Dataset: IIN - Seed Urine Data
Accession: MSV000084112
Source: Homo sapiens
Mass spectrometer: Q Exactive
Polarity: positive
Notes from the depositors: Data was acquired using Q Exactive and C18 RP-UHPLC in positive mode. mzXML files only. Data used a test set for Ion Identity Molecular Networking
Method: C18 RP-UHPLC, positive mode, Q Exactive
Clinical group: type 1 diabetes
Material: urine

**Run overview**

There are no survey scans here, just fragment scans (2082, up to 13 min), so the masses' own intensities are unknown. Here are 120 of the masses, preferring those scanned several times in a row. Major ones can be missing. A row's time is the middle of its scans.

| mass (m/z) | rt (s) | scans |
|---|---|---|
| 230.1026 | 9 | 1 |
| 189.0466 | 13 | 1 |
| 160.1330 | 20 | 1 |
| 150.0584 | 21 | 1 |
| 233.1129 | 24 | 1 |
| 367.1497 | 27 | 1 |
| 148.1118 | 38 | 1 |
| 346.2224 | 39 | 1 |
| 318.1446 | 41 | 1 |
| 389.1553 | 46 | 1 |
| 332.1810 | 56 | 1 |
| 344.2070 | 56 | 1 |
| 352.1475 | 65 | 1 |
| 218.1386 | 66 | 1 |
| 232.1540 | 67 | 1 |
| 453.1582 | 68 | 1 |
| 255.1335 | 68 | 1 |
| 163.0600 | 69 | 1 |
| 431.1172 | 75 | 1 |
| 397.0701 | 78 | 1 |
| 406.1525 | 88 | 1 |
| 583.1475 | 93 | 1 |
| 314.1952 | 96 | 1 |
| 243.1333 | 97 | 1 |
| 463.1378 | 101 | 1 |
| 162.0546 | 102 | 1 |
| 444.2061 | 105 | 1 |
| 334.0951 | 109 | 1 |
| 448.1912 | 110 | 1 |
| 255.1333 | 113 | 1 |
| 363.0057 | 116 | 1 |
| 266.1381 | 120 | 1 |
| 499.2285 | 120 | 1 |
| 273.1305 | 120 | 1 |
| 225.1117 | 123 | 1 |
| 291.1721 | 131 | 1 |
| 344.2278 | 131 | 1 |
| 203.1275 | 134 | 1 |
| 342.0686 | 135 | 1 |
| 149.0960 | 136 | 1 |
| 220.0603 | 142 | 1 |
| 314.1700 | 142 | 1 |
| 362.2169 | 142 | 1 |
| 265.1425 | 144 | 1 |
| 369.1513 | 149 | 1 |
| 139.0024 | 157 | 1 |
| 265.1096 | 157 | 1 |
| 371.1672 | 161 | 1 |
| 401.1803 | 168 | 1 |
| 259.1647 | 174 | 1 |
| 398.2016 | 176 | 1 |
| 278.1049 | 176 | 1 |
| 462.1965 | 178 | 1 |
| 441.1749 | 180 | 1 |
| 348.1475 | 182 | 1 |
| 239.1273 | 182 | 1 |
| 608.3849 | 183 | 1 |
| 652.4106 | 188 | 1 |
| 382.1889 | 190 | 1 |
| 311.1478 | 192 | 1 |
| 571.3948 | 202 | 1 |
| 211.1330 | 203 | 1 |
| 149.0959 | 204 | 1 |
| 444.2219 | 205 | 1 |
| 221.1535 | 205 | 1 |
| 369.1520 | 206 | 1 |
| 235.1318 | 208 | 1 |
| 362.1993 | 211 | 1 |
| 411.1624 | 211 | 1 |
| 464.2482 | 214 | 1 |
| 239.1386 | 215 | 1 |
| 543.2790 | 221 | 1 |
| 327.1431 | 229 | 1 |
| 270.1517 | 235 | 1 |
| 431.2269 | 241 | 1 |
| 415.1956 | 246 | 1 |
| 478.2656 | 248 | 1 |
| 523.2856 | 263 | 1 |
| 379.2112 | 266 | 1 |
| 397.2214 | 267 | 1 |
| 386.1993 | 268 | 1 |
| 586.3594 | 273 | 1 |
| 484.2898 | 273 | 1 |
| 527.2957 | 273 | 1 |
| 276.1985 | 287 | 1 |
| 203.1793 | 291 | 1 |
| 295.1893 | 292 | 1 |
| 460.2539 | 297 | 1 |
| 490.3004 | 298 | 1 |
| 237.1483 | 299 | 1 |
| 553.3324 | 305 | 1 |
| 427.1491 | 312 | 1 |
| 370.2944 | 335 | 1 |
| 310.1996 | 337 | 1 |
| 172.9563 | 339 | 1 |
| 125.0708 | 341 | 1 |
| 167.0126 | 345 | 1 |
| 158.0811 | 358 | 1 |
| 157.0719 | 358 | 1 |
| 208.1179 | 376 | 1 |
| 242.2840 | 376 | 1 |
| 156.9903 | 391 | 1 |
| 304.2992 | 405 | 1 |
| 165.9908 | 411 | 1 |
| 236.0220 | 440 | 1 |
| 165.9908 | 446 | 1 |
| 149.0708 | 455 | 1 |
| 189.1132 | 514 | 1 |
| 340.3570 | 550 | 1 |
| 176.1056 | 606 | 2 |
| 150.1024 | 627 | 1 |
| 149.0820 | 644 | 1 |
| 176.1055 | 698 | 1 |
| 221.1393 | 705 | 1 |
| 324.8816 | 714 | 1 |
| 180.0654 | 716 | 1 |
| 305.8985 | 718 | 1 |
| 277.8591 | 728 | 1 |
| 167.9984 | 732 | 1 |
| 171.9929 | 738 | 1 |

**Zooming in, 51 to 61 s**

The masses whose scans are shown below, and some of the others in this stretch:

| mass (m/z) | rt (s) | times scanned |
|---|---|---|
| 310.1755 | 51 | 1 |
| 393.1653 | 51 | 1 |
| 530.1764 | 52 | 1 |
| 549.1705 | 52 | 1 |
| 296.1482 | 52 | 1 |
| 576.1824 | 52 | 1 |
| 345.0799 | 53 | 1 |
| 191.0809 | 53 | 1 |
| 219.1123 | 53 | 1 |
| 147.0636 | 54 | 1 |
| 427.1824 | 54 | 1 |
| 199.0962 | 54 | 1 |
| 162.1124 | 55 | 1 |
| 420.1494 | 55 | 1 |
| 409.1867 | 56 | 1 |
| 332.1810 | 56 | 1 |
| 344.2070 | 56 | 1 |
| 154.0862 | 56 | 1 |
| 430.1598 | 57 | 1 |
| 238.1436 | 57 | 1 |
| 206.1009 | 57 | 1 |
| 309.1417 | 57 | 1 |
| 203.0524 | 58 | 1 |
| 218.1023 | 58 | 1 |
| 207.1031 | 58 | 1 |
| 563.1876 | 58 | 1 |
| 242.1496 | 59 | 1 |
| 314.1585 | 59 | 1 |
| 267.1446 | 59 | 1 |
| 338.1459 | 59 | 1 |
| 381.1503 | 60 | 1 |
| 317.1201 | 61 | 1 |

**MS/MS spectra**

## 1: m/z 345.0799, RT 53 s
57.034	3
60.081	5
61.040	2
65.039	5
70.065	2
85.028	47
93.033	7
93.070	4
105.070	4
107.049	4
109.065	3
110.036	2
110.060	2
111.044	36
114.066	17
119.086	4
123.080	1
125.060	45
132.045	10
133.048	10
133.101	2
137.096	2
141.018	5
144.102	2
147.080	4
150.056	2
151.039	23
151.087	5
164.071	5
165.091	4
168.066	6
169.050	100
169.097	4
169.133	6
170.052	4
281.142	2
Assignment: Ion C14H17O10+, likely [M+H]+ of C14H16O10; structure open. (p = 0.96).
Annotated peaks: 65.039 C5H5+; 85.028 C4H5O2+; 93.033 C6H5O+; 107.049 C7H7O+; 111.044 C6H7O2+; 125.060 C7H9O2+; 141.018 C6H5O4+; 151.039 C8H7O3+ (loss of C6H10O7); 169.050 C8H9O4+ (loss of C6H8O6)
Chance of each structure for C14H16O10 [M+H]+: Vanillic acid glucuronide, COc1cc(C(=O)OC2OC(C(=O)O)C(O)C(O)C2O)ccc1O: 8%; Vanillic acid 4-O-glucuronide, COc1cc(C(=O)O)ccc1OC1OC(C(=O)O)C(O)C(O)C1O: 3%; something else: 89%

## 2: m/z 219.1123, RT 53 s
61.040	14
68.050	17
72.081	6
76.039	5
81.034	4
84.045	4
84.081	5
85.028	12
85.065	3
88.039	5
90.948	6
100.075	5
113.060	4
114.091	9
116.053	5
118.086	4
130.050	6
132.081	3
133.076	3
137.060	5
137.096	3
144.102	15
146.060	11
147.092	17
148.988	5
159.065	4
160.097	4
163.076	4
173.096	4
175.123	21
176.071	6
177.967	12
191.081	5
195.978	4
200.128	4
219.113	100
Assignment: Composition C12H15N2O2+; not identified further. (p = 0.96).
Annotated peaks: 68.050 C4H6N+ (loss of C8H9NO2); 72.081 C4H10N+ (loss of C8H5NO2); 76.039 C2H6NO2+ (loss of C10H9N); 81.034 C5H5O+ (loss of C7H10N2O); 84.045 C4H6NO+ (loss of C8H9NO); 84.081 C5H10N+ (loss of C7H5NO2); 85.028 C4H5O2+ (loss of C8H10N2); 85.065 C5H9O+ (loss of C7H6N2O); 88.039 C3H6NO2+ (loss of C9H9N); 100.075 C5H10NO+ (loss of C7H5NO); 113.060 C6H9O2+ (loss of C6H6N2); 114.091 C6H12NO+ (loss of C6H3NO); 132.081 C9H10N+ (loss of C3H5NO2); 133.076 C8H9N2+ (loss of C4H6O2); 137.060 C8H9O2+ (loss of C4H6N2); 137.096 C9H13O+ (loss of C3H2N2O); 146.060 C9H8NO+ (loss of C3H7NO); 147.092 C9H11N2+ (loss of C3H4O2); 163.076 C10H11O2+ (loss of C2H4N2); 175.123 C11H15N2+ (loss of CO2); 176.071 C10H10NO2+ (loss of C2H5N); 191.081 C10H11N2O2+ (loss of C2H4); 219.113 C12H15N2O2+ (precursor)

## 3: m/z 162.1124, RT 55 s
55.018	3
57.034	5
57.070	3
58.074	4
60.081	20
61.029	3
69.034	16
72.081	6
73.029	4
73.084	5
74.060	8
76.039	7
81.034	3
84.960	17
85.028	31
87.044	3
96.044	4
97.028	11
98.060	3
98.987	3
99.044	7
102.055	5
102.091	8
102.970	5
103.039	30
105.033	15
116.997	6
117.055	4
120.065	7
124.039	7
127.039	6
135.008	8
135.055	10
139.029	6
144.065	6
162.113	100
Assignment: Composition C7H16NO3+; not identified further. (p = 0.99).
Annotated peaks: 55.018 C3H3O+; 57.034 C3H5O+ (loss of C4H11NO2); 57.070 C4H9+ (loss of C3H7NO3); 60.081 C3H10N+ (loss of C4H6O3); 61.029 C2H5O2+ (loss of C5H11NO); 69.034 C4H5O+; 72.081 C4H10N+ (loss of C3H6O3); 73.029 C3H5O2+ (loss of C4H11NO); 74.060 C3H8NO+ (loss of C4H8O2); 76.039 C2H6NO2+ (loss of C5H10O); 81.034 C5H5O+; 85.028 C4H5O2+; 87.044 C4H7O2+ (loss of C3H9NO); 96.044 C5H6NO+; 98.060 C5H8NO+; 99.044 C5H7O2+; 102.055 C4H8NO2+ (loss of C3H8O); 102.091 C5H12NO+ (loss of C2H4O2); 103.039 C4H7O3+ (loss of C3H9N); 117.055 C5H9O3+ (loss of C2H7N); 120.065 C4H10NO3+ (loss of C3H6); 162.113 C7H16NO3+ (precursor)

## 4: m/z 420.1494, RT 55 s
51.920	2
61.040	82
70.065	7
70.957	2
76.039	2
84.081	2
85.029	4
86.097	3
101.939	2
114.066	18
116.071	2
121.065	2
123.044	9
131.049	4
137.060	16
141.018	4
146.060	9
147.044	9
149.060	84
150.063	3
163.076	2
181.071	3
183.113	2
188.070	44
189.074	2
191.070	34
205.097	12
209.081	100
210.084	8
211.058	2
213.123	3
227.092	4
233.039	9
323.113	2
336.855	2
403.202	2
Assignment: Composition C17H26NO11+; not identified further. (p = 0.95).
Annotated peaks: 123.044 C7H7O2+; 137.060 C8H9O2+; 147.044 C9H7O2+; 149.060 C9H9O2+; 188.070 C11H10NO2+; 191.070 C11H11O3+; 209.081 C11H13O4+

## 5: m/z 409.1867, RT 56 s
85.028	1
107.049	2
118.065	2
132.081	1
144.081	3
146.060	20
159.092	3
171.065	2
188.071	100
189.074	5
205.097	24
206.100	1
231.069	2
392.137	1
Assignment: Composition C22H25N4O4+; not identified further. (p = 0.99).
Annotated peaks: 146.060 C9H8NO+; 188.071 C11H10NO2+; 205.097 C11H13N2O2+

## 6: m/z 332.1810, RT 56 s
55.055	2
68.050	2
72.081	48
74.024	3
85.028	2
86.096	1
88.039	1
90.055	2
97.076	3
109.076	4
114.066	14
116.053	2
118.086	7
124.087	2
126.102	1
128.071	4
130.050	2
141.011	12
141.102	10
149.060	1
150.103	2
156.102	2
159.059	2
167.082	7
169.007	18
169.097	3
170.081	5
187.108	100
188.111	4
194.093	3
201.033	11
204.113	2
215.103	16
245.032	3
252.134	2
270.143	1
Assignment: Tentatively Asp-Val-Val, CC(C)C(NC(=O)C(NC(=O)C(N)CC(=O)O)C(C)C)C(=O)O or a related isomer (C14H25N3O6, [M+H]+). (p = 0.51).
Annotated peaks: 72.081 C4H10N+; 114.066 C4H8N3O+; 118.086 C5H12NO2+; 141.102 C7H13N2O+ (loss of C7H13NO5); 167.082 C8H11N2O2+ (loss of C6H15NO4); 170.081 C8H12NO3+ (loss of C6H14N2O3); 187.108 C8H15N2O3+ (loss of C6H11NO3); 215.103 C9H15N2O4+ (loss of C5H11NO2)
Chance of each structure for C14H25N3O6 [M+H]+: Asp-Val-Val, CC(C)C(NC(=O)C(NC(=O)C(N)CC(=O)O)C(C)C)C(=O)O: 16%; Val-Asp-Val, CC(C)C(N)C(=O)NC(CC(=O)O)C(=O)NC(C(=O)O)C(C)C: 3%; something else: 81%

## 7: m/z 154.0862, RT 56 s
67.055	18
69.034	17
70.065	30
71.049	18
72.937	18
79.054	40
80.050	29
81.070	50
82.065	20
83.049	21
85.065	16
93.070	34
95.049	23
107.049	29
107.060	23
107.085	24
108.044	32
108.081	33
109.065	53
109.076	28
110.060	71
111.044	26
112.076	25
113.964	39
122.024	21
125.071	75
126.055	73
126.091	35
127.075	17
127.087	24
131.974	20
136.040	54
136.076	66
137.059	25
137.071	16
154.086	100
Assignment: Composition C8H12NO2+; not identified further. May be an in-source fragment. (p = 1.00).
Annotated peaks: 67.055 C5H7+ (loss of C3H5NO2); 69.034 C4H5O+ (loss of C4H7NO); 70.065 C4H8N+ (loss of C4H4O2); 71.049 C4H7O+ (loss of C4H5NO); 79.054 C6H7+ (loss of C2H5NO2); 80.050 C5H6N+ (loss of C3H6O2); 81.070 C6H9+ (loss of C2H3NO2); 82.065 C5H8N+ (loss of C3H4O2); 83.049 C5H7O+ (loss of C3H5NO); 85.065 C5H9O+ (loss of C3H3NO); 93.070 C7H9+ (loss of CH3NO2); 95.049 C6H7O+ (loss of C2H5NO); 107.049 C7H7O+ (loss of CH5NO); 108.044 C6H6NO+ (loss of C2H6O); 108.081 C7H10N+ (loss of CH2O2); 109.065 C7H9O+ (loss of CH3NO); 110.060 C6H8NO+ (loss of C2H4O); 111.044 C6H7O2+ (loss of C2H5N); 112.076 C6H10NO+ (loss of C2H2O); 126.055 C6H8NO2+ (loss of C2H4); 126.091 C7H12NO+ (loss of CO); 127.075 C7H11O2+ (loss of HCN); 136.076 C8H10NO+ (loss of H2O); 137.059 C8H9O2+ (loss of NH3); 154.086 C8H12NO2+ (precursor)

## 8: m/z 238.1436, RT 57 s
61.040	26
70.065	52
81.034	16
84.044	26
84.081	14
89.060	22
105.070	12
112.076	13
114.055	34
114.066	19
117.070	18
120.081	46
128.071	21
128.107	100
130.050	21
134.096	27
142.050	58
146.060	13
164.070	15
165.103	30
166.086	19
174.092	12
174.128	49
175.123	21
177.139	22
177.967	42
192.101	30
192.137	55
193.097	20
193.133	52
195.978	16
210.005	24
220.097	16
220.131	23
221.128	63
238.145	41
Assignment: Composition C13H20NO3+; not identified further. (p = 0.95).
Annotated peaks: 70.065 C4H8N+ (loss of C9H12O3); 81.034 C5H5O+ (loss of C8H15NO2); 84.044 C4H6NO+ (loss of C9H14O2); 84.081 C5H10N+ (loss of C8H10O3); 105.070 C8H9+ (loss of C5H11NO3); 112.076 C6H10NO+ (loss of C7H10O2); 114.055 C5H8NO2+ (loss of C8H12O); 117.070 C9H9+ (loss of C4H11NO3); 120.081 C8H10N+ (loss of C5H10O3); 128.071 C6H10NO2+ (loss of C7H10O); 128.107 C7H14NO+ (loss of C6H6O2); 130.050 C5H8NO3+ (loss of C8H12); 134.096 C9H12N+ (loss of C4H8O3); 142.050 C6H8NO3+ (loss of C7H12); 164.070 C9H10NO2+ (loss of C4H10O); 166.086 C9H12NO2+ (loss of C4H8O); 174.092 C11H12NO+; 174.128 C12H16N+ (loss of CH2O2 + H2O); 192.137 C12H18NO+ (loss of CH2O2); 238.145 C13H20NO3+ (precursor)

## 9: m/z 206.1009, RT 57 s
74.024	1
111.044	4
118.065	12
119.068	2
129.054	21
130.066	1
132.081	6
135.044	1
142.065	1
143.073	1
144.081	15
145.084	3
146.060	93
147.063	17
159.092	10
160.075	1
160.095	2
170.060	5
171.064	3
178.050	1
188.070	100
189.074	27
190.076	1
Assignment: [M+H]+ of C11H12N2O2, probably Tryptophan, NC(Cc1c[nH]c2ccccc12)C(=O)O. The selected precursor is its M+1 isotope peak. (p = 0.73)

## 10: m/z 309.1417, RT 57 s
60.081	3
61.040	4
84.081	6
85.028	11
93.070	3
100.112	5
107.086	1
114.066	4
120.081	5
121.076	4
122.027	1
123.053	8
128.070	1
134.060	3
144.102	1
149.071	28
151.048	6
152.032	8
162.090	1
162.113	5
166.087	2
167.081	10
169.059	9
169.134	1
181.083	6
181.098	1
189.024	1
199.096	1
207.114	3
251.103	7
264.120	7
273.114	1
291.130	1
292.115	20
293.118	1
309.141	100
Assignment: Ion C13H22N2NaO5+, likely [M+Na]+ of C13H22N2O5; structure open. (p = 0.73).
Annotated peaks: 60.081 C3H10N+; 84.081 C5H10N+; 85.028 C4H5O2+; 93.070 C7H9+; 100.112 C6H14N+; 107.086 C8H11+; 120.081 C8H10N+ (loss of C5H12NNaO5); 121.076 C7H9N2+ (loss of C6H13NaO5); 123.053 C4H8N2NaO+ (loss of C9H14O4); 128.070 C6H10NO2+ (loss of C7H12NNaO3); 134.060 C8H8NO+; 149.071 C8H9N2O+; 151.048 C5H8N2NaO2+ (loss of C8H14O3); 152.032 C5H7NNaO3+ (loss of C8H15NO2); 162.113 C7H16NO3+ (loss of C6H6NNaO2); 166.087 C9H12NO2+ (loss of C4H10NNaO3); 167.081 C8H11N2O2+ (loss of C5H11NaO3); 169.059 C5H10N2NaO3+ (loss of C8H12O2); 169.134 C9H17N2O+ (loss of C4H5NaO4); 181.083 C8H14NaO3+ (loss of C5H8N2O2); 264.120 C12H19NNaO4+ (loss of CH3NO); 292.115 C13H19NNaO5+ (loss of NH3); 309.141 C13H22N2NaO5+ (precursor)

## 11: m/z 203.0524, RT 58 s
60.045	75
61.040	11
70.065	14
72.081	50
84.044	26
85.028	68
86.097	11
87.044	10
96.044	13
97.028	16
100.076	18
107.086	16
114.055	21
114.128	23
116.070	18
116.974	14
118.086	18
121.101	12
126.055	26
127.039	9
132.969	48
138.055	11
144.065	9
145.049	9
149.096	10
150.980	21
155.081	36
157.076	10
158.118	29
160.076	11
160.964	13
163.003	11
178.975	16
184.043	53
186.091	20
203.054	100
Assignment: Fragments with one fitting formula: 157.076 C10H9N2+, 138.055 C7H8NO2+, 126.055 C6H8NO2+, 96.044 C5H6NO+, 87.044 C4H7O2+, 84.044 C4H6NO+, 60.045 C2H6NO+. No formula scored well. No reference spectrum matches.

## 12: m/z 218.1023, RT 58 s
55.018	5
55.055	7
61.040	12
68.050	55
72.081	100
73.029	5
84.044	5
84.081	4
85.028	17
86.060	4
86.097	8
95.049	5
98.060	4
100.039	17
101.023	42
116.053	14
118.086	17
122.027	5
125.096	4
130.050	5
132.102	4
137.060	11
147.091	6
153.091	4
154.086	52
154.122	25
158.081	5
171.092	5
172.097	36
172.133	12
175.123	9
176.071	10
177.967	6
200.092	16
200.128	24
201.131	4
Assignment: Tentatively 2-(3-carboxypropanoylamino)-3-methylbutanoic acid, CC(C)C(NC(=O)CCC(=O)O)C(=O)O (C9H15NO5, [M+H]+). (p = 0.67).
Annotated peaks: 55.018 C3H3O+ (loss of C6H13NO4); 55.055 C4H7+ (loss of C5H9NO5); 68.050 C4H6N+ (loss of C5H10O5); 72.081 C4H10N+ (loss of C5H6O5); 73.029 C3H5O2+ (loss of C6H11NO3); 84.044 C4H6NO+ (loss of C5H10O4); 85.028 C4H5O2+ (loss of C5H11NO3); 86.060 C4H8NO+ (loss of C5H8O4); 86.097 C5H12N+ (loss of C4H4O5); 95.049 C6H7O+ (loss of C3H9NO4); 100.039 C4H6NO2+ (loss of C5H10O3); 101.023 C4H5O3+ (loss of C5H11NO2); 118.086 C5H12NO2+ (loss of C4H4O3); 125.096 C8H13O+ (loss of CH3NO4); 130.050 C5H8NO3+ (loss of C4H8O2); 132.102 C6H14NO2+ (loss of C3H2O3); 137.060 C8H9O2+; 154.086 C8H12NO2+ (loss of CH2O2 + H2O); 158.081 C7H12NO3+ (loss of C2H4O2); 172.097 C8H14NO3+ (loss of CH2O2); 200.092 C9H14NO4+ (loss of H2O)
Chance of each structure for C9H15NO5 [M+H]+: 2-(3-carboxypropanoylamino)-3-methylbutanoic acid, CC(C)C(NC(=O)CCC(=O)O)C(=O)O: 67%; N-(3-carboxypropanoyl)-norvaline, CCCC(NC(=O)CCC(=O)O)C(=O)O: 4%; something else: 29%

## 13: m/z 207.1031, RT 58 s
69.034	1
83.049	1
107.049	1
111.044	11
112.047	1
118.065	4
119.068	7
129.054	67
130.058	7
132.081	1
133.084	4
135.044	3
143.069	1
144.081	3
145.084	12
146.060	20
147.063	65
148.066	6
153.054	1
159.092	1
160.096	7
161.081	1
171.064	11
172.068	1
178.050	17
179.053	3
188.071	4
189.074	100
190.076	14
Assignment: Fragments with one fitting formula: 129.054 C6H9O3+, 111.044 C6H7O2+. No formula scored well. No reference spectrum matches.

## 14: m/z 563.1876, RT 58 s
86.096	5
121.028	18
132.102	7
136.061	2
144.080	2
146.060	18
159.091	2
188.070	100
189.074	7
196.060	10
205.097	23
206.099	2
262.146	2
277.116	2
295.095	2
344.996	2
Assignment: Fragments with one fitting formula: 132.102 C6H14NO2+. No formula scored well. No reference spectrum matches.

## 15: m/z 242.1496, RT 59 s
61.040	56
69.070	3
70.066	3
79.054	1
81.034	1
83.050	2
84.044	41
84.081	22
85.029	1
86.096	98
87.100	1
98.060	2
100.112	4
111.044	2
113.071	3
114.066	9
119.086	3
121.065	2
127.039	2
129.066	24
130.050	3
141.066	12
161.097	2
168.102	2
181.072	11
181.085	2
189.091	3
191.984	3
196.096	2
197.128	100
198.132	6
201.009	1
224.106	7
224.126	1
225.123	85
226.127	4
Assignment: Tentatively CC(C)CC1NC(=O)C(CCC(N)=O)NC1=O or a related isomer (C11H19N3O3, [M+H]+). (p = 0.61).
Annotated peaks: 84.044 C4H6NO+ (loss of C7H14N2O2); 84.081 C5H10N+ (loss of C6H10N2O3); 86.096 C5H12N+ (loss of C6H8N2O3); 114.066 C4H8N3O+ (loss of C7H12O2); 129.066 C5H9N2O2+ (loss of C6H11NO); 141.066 C6H9N2O2+ (loss of C5H11NO); 197.128 C10H17N2O2+ (loss of CH3NO); 225.123 C11H17N2O3+ (loss of NH3)

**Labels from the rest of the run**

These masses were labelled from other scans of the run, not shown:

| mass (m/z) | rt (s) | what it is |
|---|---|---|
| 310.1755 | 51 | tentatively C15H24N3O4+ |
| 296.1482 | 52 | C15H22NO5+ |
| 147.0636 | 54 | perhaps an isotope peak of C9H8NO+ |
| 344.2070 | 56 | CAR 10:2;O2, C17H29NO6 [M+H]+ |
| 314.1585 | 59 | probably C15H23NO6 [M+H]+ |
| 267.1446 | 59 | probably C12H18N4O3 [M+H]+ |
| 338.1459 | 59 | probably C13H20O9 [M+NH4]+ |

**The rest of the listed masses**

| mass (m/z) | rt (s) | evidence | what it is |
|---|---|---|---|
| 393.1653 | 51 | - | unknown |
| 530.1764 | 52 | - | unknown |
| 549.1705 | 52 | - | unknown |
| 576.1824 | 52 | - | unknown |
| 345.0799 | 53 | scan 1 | probably C14H16O10 [M+H]+ |
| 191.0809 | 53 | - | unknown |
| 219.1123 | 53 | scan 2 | C12H15N2O2+ |
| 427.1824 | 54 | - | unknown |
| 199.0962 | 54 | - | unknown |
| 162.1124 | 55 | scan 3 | C7H16NO3+ |
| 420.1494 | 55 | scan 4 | C17H26NO11+ |
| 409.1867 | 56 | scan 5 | C22H25N4O4+ |
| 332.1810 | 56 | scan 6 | tentatively Asp-Val-Val or an isomer, C14H25N3O6 [M+H]+ |
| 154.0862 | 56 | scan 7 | C8H12NO2+ |
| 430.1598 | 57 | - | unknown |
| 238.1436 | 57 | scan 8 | C13H20NO3+ |
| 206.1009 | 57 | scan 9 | perhaps an isotope peak of C11H13N2O2+ |
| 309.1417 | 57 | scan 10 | probably C13H22N2O5 [M+Na]+ |
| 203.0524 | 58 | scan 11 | unknown |
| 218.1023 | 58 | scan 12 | tentatively 2-(3-carboxypropanoylamino)-3-methylbutanoic acid, C9H15NO5 [M+H]+ |
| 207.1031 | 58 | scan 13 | unknown |
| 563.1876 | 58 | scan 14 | unknown |
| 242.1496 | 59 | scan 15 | tentatively CC(C)CC1NC(=O)C(CCC(N)=O)NC1=O or an isomer, C11H19N3O3 [M+H]+ |
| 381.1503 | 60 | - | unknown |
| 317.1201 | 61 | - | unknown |